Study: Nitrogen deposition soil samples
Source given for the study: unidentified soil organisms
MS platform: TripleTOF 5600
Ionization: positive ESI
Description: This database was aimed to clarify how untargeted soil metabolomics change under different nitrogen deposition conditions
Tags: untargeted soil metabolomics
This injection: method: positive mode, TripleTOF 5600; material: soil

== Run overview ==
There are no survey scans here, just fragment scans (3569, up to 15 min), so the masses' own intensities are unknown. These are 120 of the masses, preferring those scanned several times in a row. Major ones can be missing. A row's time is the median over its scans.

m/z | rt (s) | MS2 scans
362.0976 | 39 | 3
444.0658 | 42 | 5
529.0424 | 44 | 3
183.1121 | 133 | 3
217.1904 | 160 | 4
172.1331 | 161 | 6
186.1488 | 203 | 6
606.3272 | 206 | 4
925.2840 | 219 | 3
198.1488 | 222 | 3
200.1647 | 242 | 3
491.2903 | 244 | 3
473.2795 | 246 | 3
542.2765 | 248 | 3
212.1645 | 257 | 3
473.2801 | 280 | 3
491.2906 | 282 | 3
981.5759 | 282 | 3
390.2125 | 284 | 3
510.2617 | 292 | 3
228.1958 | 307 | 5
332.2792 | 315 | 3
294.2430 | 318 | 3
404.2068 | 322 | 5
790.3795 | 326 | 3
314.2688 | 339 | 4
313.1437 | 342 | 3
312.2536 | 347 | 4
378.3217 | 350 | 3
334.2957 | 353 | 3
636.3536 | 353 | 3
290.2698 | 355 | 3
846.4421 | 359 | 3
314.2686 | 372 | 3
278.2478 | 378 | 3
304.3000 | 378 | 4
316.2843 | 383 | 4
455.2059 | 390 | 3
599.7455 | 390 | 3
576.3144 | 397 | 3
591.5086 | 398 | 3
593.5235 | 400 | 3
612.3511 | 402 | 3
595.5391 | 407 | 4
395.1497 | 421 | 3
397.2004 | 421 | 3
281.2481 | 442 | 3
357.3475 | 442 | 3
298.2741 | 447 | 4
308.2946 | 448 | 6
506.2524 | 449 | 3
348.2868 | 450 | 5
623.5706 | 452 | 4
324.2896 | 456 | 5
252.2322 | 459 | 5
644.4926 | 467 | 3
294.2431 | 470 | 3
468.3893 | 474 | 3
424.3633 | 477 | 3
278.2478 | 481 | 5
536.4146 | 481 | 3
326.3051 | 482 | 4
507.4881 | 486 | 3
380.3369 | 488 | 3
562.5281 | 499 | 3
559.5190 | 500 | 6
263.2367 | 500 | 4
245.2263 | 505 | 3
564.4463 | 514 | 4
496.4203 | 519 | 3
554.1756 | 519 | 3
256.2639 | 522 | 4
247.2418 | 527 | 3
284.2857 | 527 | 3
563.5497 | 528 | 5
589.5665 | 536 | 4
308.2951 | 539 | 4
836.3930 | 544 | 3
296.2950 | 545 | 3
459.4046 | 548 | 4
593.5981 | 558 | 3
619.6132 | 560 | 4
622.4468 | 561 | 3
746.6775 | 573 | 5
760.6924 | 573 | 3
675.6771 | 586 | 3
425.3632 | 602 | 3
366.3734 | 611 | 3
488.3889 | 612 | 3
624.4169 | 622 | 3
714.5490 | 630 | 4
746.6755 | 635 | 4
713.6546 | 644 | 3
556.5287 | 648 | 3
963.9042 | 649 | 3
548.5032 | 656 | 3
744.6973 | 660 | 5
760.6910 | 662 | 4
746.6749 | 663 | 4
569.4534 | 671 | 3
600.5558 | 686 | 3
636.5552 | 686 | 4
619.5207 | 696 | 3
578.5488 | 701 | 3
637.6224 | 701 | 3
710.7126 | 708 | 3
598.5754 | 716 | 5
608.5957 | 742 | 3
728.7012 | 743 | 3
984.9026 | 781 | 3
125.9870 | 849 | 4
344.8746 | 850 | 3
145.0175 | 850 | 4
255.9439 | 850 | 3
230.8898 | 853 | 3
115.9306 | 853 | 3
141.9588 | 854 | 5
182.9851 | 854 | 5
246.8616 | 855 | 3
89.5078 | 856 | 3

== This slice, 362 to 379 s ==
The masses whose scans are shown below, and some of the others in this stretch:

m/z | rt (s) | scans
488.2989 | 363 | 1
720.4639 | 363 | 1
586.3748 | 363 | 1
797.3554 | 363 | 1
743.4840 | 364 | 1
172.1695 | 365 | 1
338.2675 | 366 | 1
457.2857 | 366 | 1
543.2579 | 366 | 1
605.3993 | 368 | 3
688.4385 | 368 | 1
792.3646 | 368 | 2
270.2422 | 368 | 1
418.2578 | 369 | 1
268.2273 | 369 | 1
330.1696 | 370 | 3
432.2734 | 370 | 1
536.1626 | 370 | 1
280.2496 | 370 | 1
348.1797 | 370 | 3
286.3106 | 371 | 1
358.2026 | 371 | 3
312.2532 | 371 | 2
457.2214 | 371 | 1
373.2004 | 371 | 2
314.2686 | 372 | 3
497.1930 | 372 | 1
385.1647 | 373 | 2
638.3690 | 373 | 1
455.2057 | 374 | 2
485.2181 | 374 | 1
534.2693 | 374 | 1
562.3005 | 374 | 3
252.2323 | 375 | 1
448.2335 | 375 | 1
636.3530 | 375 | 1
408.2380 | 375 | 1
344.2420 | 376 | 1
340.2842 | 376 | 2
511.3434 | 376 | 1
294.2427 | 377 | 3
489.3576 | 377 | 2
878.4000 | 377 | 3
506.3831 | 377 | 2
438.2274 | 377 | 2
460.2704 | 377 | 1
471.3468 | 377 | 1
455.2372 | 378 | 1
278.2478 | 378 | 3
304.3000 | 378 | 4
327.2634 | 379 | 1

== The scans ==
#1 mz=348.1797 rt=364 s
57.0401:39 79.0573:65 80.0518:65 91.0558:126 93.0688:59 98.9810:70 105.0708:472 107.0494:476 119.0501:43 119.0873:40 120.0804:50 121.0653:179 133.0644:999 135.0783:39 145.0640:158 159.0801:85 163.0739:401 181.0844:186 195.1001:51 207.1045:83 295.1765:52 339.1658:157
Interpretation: Likely formula C19H22O5 ([M+NH4]+, ion C19H26NO5+).
Peak assignments: m/z 93.0688 C7H9+; m/z 105.0708 C8H9+; m/z 107.0494 C7H7O+; m/z 119.0501 C8H7O+; m/z 121.0653 C8H9O+; m/z 133.0644 C9H9O+; m/z 145.0640 C10H9O+; m/z 159.0801 C11H11O+; m/z 163.0739 C10H11O2+; m/z 181.0844 C10H13O3+; m/z 195.1001 C11H15O3+
Chance of each structure for C19H22O5 [M+NH4]+: OCC(O)COc1ccc(Cc2ccc(OCC3CO3)cc2)cc1 (9%); OCC(O)COc1ccccc1Cc1ccccc1OCC1CO1 (6%); OCC(O)COc1ccccc1Cc1ccc(OCC2CO2)cc1 (5%); something else (80%)

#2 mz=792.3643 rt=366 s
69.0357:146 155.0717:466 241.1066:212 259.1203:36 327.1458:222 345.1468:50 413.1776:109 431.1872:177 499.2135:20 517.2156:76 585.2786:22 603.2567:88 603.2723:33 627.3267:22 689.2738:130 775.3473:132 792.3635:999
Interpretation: Ion formula probably C36H58NO18+.
Peak assignments: m/z 155.0717 C8H11O3+; m/z 241.1066 C12H17O5+; m/z 345.1468 C23H21O3+; m/z 499.2135 C24H35O11+; m/z 517.2156 C20H37O15+; m/z 585.2786 C25H45O15+; m/z 627.3267 C28H51O15+; m/z 689.2738 C35H45O14+; m/z 792.3635 precursor

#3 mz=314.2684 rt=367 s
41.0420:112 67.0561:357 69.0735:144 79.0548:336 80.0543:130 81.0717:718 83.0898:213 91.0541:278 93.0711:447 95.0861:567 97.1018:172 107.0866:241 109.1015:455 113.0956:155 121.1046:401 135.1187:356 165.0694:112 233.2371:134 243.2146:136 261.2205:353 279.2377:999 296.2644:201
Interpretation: The ion is C18H36NO3+. This scan alone may not settle the call. Much of the strong signal is not assigned to this ion.

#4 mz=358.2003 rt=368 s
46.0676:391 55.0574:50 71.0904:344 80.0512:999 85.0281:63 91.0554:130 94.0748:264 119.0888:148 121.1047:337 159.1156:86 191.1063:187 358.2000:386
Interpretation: Ion formula probably C21H28NO4+. This scan alone may not settle the call. Much of the strong signal is not assigned to this ion.

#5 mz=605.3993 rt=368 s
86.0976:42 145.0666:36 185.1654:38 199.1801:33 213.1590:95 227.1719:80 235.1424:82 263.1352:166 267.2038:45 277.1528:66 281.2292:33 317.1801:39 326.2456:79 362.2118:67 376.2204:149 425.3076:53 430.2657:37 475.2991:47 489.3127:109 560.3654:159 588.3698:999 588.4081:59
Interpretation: Likely formula C31H49N5O6 ([M+NH4]+, ion C31H53N6O6+). Class: Carboxylic acids and derivatives.
Peak assignments: m/z 86.0976 C5H12N+; m/z 213.1590 C11H21N2O2+; m/z 263.1352 C9H19N4O5+; m/z 489.3127 C25H41N6O4+; m/z 588.3698 C31H50N5O6+ (NH3 lost)

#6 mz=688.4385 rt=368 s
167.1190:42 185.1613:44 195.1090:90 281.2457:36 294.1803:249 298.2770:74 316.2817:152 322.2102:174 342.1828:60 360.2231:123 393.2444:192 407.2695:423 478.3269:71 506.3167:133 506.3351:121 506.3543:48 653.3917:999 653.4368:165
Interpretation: Ion formula probably C35H58N7O7+. Another ion of the same compound would help confirm this.
Peak assignments: m/z 167.1190 C9H15N2O+; m/z 195.1090 C5H15N4O4+; m/z 294.1803 C15H24N3O3+; m/z 407.2695 C26H35N2O2+; m/z 506.3167 C27H44N3O6+

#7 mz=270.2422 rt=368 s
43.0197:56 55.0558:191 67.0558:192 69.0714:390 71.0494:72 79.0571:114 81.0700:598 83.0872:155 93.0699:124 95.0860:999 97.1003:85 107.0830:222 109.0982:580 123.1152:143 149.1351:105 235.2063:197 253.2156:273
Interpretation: The ion is C16H32NO2+.
Peak assignments: m/z 55.0558 C4H7+; m/z 67.0558 C5H7+; m/z 69.0714 C5H9+; m/z 71.0494 C4H7O+; m/z 81.0700 C6H9+; m/z 93.0699 C7H9+; m/z 95.0860 C7H11+; m/z 97.1003 C7H13+; m/z 123.1152 C9H15+; m/z 235.2063 C16H27O+ (H2O + NH3 lost); m/z 253.2156 C16H29O2+ (NH3 lost)

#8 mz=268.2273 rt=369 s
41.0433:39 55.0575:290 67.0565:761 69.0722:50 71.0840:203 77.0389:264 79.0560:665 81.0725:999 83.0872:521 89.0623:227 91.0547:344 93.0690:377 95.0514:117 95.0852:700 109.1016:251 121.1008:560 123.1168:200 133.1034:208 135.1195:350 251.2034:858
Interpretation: The ion is C16H30NO2+. This scan alone may not settle the call. Much of the strong signal is not assigned to this ion.

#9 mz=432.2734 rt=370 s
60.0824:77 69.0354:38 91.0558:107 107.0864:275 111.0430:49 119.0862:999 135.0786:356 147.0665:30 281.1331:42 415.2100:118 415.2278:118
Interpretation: By mass alone: 107.0864 C8H11+, 60.0824 C3H10N+.

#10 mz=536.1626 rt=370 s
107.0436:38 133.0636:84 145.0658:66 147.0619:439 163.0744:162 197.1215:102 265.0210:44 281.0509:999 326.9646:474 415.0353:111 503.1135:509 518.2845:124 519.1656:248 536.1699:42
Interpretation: Likely siloxane background ion.

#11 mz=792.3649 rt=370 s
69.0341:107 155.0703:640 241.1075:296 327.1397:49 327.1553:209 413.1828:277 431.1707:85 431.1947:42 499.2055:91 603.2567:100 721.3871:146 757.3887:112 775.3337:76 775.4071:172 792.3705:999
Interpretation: Ion formula probably C36H58NO18+.
Peak assignments: m/z 69.0341 C4H5O+; m/z 155.0703 C8H11O3+; m/z 241.1075 C12H17O5+; m/z 327.1397 C23H19O2+; m/z 327.1553 C20H23O4+; m/z 499.2055 C20H35O14+; m/z 775.3337 C36H55O18+ (NH3 lost); m/z 792.3705 precursor

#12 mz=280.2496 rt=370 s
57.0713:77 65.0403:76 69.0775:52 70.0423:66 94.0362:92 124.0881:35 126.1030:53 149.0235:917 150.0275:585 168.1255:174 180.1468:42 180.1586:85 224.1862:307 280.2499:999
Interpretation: Precursor loses C4H8 to 224.1862. By mass alone: 57.0713 C4H9+.

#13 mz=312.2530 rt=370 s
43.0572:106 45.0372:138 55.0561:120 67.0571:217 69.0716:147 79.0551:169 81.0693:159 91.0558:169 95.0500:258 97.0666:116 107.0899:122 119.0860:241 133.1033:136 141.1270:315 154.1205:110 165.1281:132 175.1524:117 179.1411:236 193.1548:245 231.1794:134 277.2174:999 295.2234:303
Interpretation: Ion formula probably C18H34NO3+.
Peak assignments: m/z 79.0551 C6H7+; m/z 81.0693 C6H9+; m/z 91.0558 C7H7+; m/z 95.0500 C6H7O+; m/z 119.0860 C9H11+; m/z 141.1270 C9H17O+; m/z 165.1281 C11H17O+; m/z 179.1411 C12H19O+; m/z 277.2174 C18H29O2+ (H2O + NH3 lost); m/z 295.2234 C18H31O3+ (NH3 lost)

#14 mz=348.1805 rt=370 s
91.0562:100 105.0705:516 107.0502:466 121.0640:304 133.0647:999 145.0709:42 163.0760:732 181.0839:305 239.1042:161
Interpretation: Likely formula C19H22O5 ([M+NH4]+, ion C19H26NO5+).
Peak assignments: m/z 105.0705 C8H9+; m/z 107.0502 C7H7O+; m/z 121.0640 C8H9O+; m/z 133.0647 C9H9O+; m/z 163.0760 C10H11O2+; m/z 181.0839 C10H13O3+; m/z 239.1042 C16H15O2+
Chance of each structure for C19H22O5 [M+NH4]+: OCC(O)COc1ccc(Cc2ccc(OCC3CO3)cc2)cc1 (10%); something else (90%)

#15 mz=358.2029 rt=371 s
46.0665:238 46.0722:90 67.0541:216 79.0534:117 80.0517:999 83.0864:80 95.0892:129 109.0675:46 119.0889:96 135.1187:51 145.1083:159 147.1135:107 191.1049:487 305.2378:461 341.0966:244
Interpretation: Ion formula probably C21H28NO4+. This scan alone may not settle the call. Much of the strong signal is not assigned to this ion.

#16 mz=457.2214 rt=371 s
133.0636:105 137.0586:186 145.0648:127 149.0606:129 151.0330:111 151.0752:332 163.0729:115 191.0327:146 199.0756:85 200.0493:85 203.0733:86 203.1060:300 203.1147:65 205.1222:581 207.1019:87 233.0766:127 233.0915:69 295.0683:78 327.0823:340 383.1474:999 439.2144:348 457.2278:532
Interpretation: Tentative formulas, best first: C25H30N4NaO3+ 0.11. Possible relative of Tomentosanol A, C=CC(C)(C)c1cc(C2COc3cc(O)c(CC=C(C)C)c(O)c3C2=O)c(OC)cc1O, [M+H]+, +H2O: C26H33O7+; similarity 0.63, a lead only.

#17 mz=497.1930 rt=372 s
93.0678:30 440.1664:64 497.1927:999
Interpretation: The ion is C29H30NaO6+. Another ion of the same compound would help confirm this.

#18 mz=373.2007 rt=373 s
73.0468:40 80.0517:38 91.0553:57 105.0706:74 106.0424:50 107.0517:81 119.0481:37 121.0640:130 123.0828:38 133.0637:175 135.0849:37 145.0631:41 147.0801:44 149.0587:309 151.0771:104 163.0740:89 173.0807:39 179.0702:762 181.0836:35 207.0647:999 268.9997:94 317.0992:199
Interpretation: Ion formula probably C22H29O5+.
Peak assignments: m/z 91.0553 C7H7+; m/z 105.0706 C8H9+; m/z 121.0640 C8H9O+; m/z 133.0637 C9H9O+; m/z 145.0631 C10H9O+; m/z 147.0801 C10H11O+; m/z 149.0587 C9H9O2+; m/z 163.0740 C10H11O2+; m/z 179.0702 C10H11O3+; m/z 207.0647 C11H11O4+

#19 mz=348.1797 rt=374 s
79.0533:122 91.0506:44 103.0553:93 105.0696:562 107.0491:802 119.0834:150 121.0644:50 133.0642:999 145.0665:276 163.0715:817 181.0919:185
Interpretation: Likely formula C19H22O5 ([M+NH4]+, ion C19H26NO5+).
Peak assignments: m/z 79.0533 C6H7+; m/z 103.0553 C8H7+; m/z 105.0696 C8H9+; m/z 107.0491 C7H7O+; m/z 121.0644 C8H9O+; m/z 133.0642 C9H9O+
Chance of each structure for C19H22O5 [M+NH4]+: OCC(O)COc1ccc(Cc2ccc(OCC3CO3)cc2)cc1 (9%); OCC(O)COc1ccccc1Cc1ccccc1OCC1CO1 (6%); OCC(O)COc1ccccc1Cc1ccc(OCC2CO2)cc1 (5%); something else (80%)

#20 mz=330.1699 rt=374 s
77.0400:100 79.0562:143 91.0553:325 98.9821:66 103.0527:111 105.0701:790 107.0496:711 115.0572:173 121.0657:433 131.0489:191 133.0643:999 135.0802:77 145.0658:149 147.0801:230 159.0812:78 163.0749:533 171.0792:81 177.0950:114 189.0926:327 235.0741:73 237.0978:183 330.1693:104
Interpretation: Tentatively c1cc(OCC2CO2)ccc1Cc1ccc(OCC2CO2)cc1 or a related isomer (C19H20O4, [M+NH4]+).
Peak assignments: m/z 77.0400 C6H5+; m/z 91.0553 C7H7+; m/z 103.0527 C8H7+; m/z 105.0701 C8H9+; m/z 107.0496 C7H7O+; m/z 121.0657 C8H9O+; m/z 131.0489 C9H7O+; m/z 133.0643 C9H9O+; m/z 135.0802 C9H11O+; m/z 145.0658 C10H9O+; m/z 147.0801 C10H11O+; m/z 159.0812 C11H11O+; m/z 163.0749 C10H11O2+; m/z 171.0792 C12H11O+; m/z 189.0926 C12H13O2+; m/z 235.0741 C16H11O2+; m/z 330.1693 precursor
Chance of each structure for C19H20O4 [M+NH4]+: c1cc(OCC2CO2)ccc1Cc1ccc(OCC2CO2)cc1 (30%); c1ccc(OCC2CO2)c(Cc2ccccc2OCC2CO2)c1 (12%); c1ccc(OCC2CO2)c(Cc2ccc(OCC3CO3)cc2)c1 (7%); something else (51%)

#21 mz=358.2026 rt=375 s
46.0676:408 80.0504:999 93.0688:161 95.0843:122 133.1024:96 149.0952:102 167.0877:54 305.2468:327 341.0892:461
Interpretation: Ion formula probably C21H28NO4+.
Peak assignments: m/z 80.0504 C5H6N+; m/z 93.0688 C7H9+; m/z 95.0843 C7H11+; m/z 133.1024 C10H13+; m/z 149.0952 C10H13O+
Chance of each structure for C21H27NO4 [M+H]+: CCCC(CC(=O)CC(=O)CCc1ccc(O)c(OC)c1)c1cc[nH]c1 (11%); something else (89%)

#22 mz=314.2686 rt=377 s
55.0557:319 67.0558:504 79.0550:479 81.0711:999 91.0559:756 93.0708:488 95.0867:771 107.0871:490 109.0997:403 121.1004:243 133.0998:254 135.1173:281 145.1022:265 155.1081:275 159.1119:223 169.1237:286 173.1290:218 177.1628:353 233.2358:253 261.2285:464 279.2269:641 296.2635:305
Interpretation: The ion is C18H36NO3+.
Peak assignments: m/z 55.0557 C4H7+; m/z 67.0558 C5H7+; m/z 79.0550 C6H7+; m/z 81.0711 C6H9+; m/z 93.0708 C7H9+; m/z 95.0867 C7H11+; m/z 109.0997 C8H13+; m/z 121.1004 C9H13+; m/z 133.0998 C10H13+; m/z 135.1173 C10H15+; m/z 145.1022 C11H13+; m/z 155.1081 C9H15O2+; m/z 169.1237 C10H17O2+

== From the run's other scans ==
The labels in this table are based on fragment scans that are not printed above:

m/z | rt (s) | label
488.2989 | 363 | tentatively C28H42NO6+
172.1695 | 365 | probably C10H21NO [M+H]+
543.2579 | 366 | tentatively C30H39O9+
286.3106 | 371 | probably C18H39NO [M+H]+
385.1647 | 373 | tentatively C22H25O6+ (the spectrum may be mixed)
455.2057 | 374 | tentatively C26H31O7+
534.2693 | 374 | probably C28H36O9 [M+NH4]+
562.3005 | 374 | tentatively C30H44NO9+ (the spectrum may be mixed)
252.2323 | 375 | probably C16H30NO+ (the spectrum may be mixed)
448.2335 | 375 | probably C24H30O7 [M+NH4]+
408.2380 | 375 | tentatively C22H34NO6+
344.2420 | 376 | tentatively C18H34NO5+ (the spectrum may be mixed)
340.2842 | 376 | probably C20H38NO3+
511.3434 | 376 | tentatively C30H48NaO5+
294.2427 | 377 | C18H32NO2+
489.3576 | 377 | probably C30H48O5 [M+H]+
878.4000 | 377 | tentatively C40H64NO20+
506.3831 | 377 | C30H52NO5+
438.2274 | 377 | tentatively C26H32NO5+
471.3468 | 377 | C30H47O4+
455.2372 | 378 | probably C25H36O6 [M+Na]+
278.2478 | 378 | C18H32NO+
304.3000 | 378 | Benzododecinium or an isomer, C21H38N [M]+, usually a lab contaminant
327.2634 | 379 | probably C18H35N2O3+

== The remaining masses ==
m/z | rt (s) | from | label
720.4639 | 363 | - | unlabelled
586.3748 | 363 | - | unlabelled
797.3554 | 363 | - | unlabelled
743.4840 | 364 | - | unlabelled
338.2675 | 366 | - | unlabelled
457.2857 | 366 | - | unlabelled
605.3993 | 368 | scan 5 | probably C31H49N5O6 [M+NH4]+
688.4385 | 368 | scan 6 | tentatively C35H58N7O7+
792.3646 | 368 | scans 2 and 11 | tentatively C36H58NO18+
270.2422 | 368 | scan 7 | C16H32NO2+
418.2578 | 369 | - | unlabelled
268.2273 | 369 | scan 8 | probably C16H30NO2+ (the spectrum may be mixed)
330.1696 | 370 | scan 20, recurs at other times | tentatively c1cc(OCC2CO2)ccc1Cc1ccc(OCC2CO2)cc1 or an isomer, C19H20O4 [M+NH4]+, usually a lab contaminant (perhaps background, or a peak's tail)
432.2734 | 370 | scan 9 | unlabelled
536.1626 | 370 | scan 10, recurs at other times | probably a siloxane background ion (perhaps background, or a peak's tail)
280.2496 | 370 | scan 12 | unlabelled
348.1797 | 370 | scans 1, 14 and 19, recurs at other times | probably C19H22O5 [M+NH4]+ (perhaps background, or a peak's tail)
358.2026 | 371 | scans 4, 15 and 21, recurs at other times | tentatively C21H28NO4+ (the spectrum may be mixed) (perhaps background, or a peak's tail)
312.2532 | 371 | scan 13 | tentatively C18H34NO3+
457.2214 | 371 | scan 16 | unlabelled
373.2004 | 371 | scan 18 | tentatively C22H29O5+
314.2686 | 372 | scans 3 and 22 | probably C18H36NO3+ (the spectrum may be mixed)
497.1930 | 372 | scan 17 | probably C29H30NaO6+
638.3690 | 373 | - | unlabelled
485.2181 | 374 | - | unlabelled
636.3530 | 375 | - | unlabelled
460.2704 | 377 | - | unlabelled